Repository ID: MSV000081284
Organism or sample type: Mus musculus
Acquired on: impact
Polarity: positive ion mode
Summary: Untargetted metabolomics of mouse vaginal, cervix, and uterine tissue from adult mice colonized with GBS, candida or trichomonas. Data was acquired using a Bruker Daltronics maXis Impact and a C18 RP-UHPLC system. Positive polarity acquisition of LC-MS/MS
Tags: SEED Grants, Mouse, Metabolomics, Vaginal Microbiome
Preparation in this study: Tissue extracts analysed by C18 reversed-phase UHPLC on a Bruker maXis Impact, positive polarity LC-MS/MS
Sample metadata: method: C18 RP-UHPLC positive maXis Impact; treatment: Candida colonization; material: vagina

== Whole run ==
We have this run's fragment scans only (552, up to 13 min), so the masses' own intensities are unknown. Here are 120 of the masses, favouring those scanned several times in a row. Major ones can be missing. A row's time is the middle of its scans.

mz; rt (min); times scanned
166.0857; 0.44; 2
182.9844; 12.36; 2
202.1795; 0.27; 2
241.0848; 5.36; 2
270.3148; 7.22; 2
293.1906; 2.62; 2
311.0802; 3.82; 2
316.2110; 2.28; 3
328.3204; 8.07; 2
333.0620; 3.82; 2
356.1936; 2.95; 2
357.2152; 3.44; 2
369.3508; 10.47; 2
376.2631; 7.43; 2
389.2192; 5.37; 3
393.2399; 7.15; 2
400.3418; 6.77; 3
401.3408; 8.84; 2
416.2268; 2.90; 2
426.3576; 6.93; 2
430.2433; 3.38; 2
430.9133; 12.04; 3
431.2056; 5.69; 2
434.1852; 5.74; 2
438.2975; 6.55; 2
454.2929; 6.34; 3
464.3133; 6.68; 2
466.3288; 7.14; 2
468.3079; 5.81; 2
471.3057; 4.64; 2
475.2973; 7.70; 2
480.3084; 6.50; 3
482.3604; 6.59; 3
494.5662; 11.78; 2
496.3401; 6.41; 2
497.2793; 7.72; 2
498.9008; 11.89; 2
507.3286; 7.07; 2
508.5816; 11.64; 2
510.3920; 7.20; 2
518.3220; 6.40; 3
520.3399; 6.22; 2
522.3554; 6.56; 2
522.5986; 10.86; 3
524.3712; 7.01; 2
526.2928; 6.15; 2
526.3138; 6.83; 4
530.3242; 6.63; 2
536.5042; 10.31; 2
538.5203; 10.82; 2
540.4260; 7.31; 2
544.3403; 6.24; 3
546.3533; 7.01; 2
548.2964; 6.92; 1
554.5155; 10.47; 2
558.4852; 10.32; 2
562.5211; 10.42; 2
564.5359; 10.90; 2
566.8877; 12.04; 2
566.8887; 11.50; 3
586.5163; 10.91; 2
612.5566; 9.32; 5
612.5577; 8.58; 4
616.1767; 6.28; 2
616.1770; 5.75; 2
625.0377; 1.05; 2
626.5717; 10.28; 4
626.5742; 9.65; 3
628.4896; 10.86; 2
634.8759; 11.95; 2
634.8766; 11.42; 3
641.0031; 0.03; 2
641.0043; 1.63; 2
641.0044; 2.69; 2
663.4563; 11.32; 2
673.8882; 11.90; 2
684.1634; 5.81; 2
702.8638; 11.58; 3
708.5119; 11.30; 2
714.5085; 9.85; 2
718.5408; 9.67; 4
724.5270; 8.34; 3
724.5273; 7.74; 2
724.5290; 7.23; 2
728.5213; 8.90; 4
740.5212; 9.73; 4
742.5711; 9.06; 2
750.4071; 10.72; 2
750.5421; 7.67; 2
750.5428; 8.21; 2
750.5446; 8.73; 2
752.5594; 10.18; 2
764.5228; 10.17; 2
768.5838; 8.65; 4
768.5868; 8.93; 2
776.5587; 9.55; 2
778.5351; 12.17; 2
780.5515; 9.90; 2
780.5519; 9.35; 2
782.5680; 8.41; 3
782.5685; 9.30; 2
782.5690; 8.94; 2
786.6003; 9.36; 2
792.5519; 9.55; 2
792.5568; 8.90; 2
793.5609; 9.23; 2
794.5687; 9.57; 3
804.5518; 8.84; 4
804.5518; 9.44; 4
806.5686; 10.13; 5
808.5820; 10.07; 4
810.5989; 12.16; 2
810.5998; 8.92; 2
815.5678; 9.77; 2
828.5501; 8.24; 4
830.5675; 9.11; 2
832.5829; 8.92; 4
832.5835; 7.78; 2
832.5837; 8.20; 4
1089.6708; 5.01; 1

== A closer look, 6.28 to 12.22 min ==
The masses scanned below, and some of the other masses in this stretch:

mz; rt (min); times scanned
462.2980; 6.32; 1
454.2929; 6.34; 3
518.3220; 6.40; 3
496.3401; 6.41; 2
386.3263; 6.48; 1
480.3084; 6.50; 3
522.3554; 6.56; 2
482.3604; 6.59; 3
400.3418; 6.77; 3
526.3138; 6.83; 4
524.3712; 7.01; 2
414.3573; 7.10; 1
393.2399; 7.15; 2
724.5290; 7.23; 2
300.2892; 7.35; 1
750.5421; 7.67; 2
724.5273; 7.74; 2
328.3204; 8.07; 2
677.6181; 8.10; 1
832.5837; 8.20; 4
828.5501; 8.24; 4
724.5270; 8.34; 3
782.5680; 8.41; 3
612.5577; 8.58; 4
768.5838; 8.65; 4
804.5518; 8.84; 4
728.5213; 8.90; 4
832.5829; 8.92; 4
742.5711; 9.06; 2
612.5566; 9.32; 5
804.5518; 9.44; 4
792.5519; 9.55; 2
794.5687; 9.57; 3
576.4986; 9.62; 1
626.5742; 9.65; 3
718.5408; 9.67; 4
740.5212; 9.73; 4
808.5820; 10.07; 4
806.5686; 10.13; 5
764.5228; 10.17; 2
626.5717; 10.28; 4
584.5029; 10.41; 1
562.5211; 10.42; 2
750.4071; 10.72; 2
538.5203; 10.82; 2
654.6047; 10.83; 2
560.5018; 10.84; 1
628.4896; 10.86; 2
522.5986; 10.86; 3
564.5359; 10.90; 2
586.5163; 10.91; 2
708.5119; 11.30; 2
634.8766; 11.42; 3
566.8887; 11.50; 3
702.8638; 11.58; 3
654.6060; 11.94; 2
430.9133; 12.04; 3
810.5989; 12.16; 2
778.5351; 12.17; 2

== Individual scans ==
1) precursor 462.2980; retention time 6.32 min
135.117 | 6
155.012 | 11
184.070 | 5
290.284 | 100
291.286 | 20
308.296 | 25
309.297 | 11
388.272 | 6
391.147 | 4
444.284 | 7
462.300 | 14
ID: Likely the lipid LPE O-18:3 (C23H44NO6P, [M+H]+).

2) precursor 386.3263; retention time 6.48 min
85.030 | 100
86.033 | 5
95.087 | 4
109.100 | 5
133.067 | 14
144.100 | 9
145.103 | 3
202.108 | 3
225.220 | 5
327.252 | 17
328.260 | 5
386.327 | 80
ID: Best ion formula, uncertain: C22H44NO4+. This scan alone may not settle the call.

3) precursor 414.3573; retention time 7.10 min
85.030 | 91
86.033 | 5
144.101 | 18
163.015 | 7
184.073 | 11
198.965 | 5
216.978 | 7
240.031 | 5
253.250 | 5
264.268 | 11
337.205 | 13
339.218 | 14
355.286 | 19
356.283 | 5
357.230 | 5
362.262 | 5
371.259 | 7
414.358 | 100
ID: Best ion formula, uncertain: C24H48NO4+. This scan alone may not settle the call.

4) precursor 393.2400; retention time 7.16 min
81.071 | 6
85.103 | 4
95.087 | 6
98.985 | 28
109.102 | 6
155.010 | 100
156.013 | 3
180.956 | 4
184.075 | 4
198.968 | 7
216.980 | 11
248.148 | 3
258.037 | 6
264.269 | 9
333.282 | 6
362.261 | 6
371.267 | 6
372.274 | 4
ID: Composition C19H38O6P+; not identified further. Likely class: Glycerophospholipids. This scan alone may not settle the call.

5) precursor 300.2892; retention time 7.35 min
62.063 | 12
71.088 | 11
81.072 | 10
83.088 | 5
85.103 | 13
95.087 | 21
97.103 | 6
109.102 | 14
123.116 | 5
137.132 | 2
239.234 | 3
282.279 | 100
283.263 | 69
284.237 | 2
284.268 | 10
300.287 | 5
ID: Best ion formula, uncertain: C18H38NO2+. The call may need more than this one scan.
Structure candidates for C18H37NO2 [M+H]+, most likely first: Palmitoylethanolamide, CCCCCCCCCCCCCCCC(=O)NCCO: 42%; not listed: 58%

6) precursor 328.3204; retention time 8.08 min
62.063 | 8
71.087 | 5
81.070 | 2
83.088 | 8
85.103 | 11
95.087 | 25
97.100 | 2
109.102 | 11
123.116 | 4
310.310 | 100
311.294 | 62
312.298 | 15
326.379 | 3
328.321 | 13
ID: [M+H]+ of C20H41NO2; a weak lead is NAE 18:0, CCCCCCCCCCCCCCCCCC(=O)NCCO or something close to it. Likely class: Organonitrogen compounds.

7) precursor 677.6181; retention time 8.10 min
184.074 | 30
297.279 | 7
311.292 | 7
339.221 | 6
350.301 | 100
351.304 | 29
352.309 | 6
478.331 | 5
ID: Comes out with scan 6, and the two masses fit one molecule, C20H41NO2, as [M+H]+ there and [2M+Na]+ here. That would make the ion C40H82N2NaO4+.

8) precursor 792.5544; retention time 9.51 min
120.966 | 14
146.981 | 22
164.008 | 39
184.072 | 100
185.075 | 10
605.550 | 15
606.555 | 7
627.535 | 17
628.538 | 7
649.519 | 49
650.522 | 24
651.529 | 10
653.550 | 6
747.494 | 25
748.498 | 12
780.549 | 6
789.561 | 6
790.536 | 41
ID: Composition C45H79NO8P+; not identified further. Likely class: Glycerophospholipids. This scan alone may not settle the call.

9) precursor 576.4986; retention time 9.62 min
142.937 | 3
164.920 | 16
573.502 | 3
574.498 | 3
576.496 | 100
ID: Composition C34H67NNaO4+; not identified further. This ion alone may not settle the call.

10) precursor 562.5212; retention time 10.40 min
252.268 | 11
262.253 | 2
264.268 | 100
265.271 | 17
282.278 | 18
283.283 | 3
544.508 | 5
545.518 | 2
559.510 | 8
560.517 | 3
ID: [M+H]+ of Cer 18:1;O2/18:2, C36H67NO3 (rule-based lipid annotation).

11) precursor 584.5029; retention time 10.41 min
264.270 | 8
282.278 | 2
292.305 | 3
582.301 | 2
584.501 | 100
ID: Elutes with scan 10, and together they fit one molecule, C36H67NO3, as [M+H]+ there and [M+Na]+ here. Tentatively the lipid Cer 36:3;O2 (C36H67NO3, [M+Na]+). This ion alone may not settle the call.

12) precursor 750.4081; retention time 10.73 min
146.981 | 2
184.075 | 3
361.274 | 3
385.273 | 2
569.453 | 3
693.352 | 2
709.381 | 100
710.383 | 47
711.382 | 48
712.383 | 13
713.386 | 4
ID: Tentative formulas, best first: C34H67NNaO11P2+, score 0.11.

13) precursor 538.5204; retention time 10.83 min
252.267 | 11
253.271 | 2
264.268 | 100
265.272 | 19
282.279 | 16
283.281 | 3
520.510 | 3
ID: ceramide; Cer 18:1;O2/16:0; C34H67NO3; [M+H]+.

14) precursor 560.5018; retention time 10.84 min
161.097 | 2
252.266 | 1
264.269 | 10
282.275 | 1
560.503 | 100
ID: Appears at about the same time as scan 13, and the two masses fit one molecule, C34H67NO3, as [M+H]+ there and [M+Na]+ here. Likely the lipid Cer 34:1;O2 (C34H67NO3, [M+Na]+). This ion alone may not settle the call.

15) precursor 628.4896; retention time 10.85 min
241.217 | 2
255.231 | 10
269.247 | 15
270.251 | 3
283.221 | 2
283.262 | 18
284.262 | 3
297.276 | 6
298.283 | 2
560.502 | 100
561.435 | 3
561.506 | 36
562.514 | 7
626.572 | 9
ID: Best ion formula, uncertain: C37H67NNaO5+. This ion alone may not settle the call.

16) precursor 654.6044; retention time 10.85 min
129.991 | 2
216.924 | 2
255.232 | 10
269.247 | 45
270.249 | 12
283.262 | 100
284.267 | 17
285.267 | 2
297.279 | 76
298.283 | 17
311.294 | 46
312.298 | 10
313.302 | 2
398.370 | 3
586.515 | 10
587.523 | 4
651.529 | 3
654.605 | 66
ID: Best ion formula, uncertain: C40H80NO5+.

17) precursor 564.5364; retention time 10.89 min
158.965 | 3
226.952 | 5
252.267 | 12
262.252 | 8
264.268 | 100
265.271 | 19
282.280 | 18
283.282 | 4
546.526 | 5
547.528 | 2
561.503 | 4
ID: Level 3: Cer 18:1;O2/18:1 | C36H69NO3 | [M+H]+.

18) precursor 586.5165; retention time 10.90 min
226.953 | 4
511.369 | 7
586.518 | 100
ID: Comes out with scan 17, and together they fit one molecule, C36H69NO3, as [M+H]+ there and [M+Na]+ here. So this ion is probably C36H69NNaO3+.

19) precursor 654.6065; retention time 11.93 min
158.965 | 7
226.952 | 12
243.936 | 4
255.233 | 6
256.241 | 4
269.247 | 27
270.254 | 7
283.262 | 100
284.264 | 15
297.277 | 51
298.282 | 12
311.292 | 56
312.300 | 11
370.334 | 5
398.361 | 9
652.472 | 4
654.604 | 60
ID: Best ion formula, uncertain: C40H80NO5+.

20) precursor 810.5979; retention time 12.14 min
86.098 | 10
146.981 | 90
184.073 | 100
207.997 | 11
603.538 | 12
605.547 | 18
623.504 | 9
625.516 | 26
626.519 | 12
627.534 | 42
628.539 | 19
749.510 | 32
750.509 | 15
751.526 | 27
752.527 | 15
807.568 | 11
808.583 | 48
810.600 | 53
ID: Ion C46H85NO8P+, likely [M+H]+ of C46H84NO8P; structure open. Likely class: Glycerophospholipids. This scan alone may not settle the call.

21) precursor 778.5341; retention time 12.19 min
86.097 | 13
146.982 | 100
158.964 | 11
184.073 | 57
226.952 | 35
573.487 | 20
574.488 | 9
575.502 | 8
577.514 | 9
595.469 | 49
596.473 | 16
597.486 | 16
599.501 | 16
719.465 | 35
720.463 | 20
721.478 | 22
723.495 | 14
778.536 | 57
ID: Ion C42H78NNaO8P+, likely [M+Na]+ of C42H78NO8P; structure open. Likely class: Glycerophospholipids.

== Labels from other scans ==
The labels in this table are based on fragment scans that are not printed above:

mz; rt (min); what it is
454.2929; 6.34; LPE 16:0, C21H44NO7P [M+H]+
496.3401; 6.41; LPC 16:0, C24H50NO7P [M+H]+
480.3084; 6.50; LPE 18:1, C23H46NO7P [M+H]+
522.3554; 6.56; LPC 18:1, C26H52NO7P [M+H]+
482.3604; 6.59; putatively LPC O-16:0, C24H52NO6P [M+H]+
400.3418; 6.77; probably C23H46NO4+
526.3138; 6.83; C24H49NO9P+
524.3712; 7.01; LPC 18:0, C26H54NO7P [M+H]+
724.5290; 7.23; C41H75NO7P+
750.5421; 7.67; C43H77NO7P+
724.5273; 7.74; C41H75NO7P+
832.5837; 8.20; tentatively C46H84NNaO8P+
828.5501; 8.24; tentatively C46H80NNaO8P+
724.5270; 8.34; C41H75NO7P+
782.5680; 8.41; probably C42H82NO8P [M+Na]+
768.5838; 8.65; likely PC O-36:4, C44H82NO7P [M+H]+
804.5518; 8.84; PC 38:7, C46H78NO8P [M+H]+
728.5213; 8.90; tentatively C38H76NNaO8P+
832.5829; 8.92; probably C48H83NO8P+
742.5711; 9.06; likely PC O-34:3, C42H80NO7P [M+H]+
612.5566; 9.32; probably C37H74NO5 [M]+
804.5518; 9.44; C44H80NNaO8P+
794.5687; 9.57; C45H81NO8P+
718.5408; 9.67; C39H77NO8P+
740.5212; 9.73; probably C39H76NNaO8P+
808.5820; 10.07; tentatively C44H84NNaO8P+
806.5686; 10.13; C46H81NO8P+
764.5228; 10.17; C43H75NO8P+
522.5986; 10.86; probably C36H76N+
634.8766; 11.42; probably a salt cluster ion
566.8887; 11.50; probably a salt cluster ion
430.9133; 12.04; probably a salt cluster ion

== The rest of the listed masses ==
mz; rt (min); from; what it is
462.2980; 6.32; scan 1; likely LPE O-18:3, C23H44NO6P [M+H]+
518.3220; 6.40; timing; probably [M+Na]+ of the molecule that gives 496.3401 (LPC 16:0)
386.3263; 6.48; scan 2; tentatively C22H44NO4+
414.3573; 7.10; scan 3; tentatively C24H48NO4+
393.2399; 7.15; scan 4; probably C19H38O6P+
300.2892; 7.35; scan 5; tentatively C18H38NO2+
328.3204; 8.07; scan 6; tentatively NAE 18:0 or an isomer, C20H41NO2 [M+H]+
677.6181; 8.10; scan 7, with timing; probably [2M+Na]+ of the molecule that gives 328.3204 (tentatively NAE 18:0 or an isomer)
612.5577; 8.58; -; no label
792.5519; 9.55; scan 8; probably C45H79NO8P+
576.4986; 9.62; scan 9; probably C34H67NNaO4+
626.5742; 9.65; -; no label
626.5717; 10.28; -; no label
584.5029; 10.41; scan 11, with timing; probably [M+Na]+ of the molecule that gives 562.5211 (Cer 18:1;O2/18:2)
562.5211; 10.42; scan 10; Cer 18:1;O2/18:2, C36H67NO3 [M+H]+
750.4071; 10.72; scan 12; no label
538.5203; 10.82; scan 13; Cer 18:1;O2/16:0, C34H67NO3 [M+H]+
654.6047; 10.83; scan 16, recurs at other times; tentatively C40H80NO5+ (perhaps background, or a peak's tail)
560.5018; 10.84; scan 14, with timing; probably [M+Na]+ of the molecule that gives 538.5203 (Cer 18:1;O2/16:0)
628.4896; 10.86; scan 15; tentatively C37H67NNaO5+
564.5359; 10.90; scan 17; Cer 18:1;O2/18:1, C36H69NO3 [M+H]+
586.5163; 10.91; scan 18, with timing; probably [M+Na]+ of the molecule that gives 564.5359 (Cer 18:1;O2/18:1)
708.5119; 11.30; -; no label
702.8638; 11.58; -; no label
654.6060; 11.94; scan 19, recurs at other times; tentatively C40H80NO5+ (perhaps background, or a peak's tail)
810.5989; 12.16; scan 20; probably C46H84NO8P [M+H]+
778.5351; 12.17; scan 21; probably C42H78NO8P [M+Na]+

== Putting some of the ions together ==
- At 6.41 min, 2 masses probably come from one molecule, LPC 16:0 (C24H50NO7P): 496.3401 [M+H]+ and 518.3220 [M+Na]+.
- At 8.07 min, 2 masses probably come from one molecule, tentatively NAE 18:0 or an isomer (C20H41NO2): 328.3204 [M+H]+ and 677.6181 [2M+Na]+.
- At 10.42 min, 2 masses probably come from one molecule, Cer 18:1;O2/18:2 (C36H67NO3): 562.5211 [M+H]+ and 584.5029 [M+Na]+.
- At 10.82 min, 2 masses probably come from one molecule, Cer 18:1;O2/16:0 (C34H67NO3): 538.5203 [M+H]+ and 560.5018 [M+Na]+.
- At 10.90 min, 2 masses probably come from one molecule, Cer 18:1;O2/18:1 (C36H69NO3): 564.5359 [M+H]+ and 586.5163 [M+Na]+.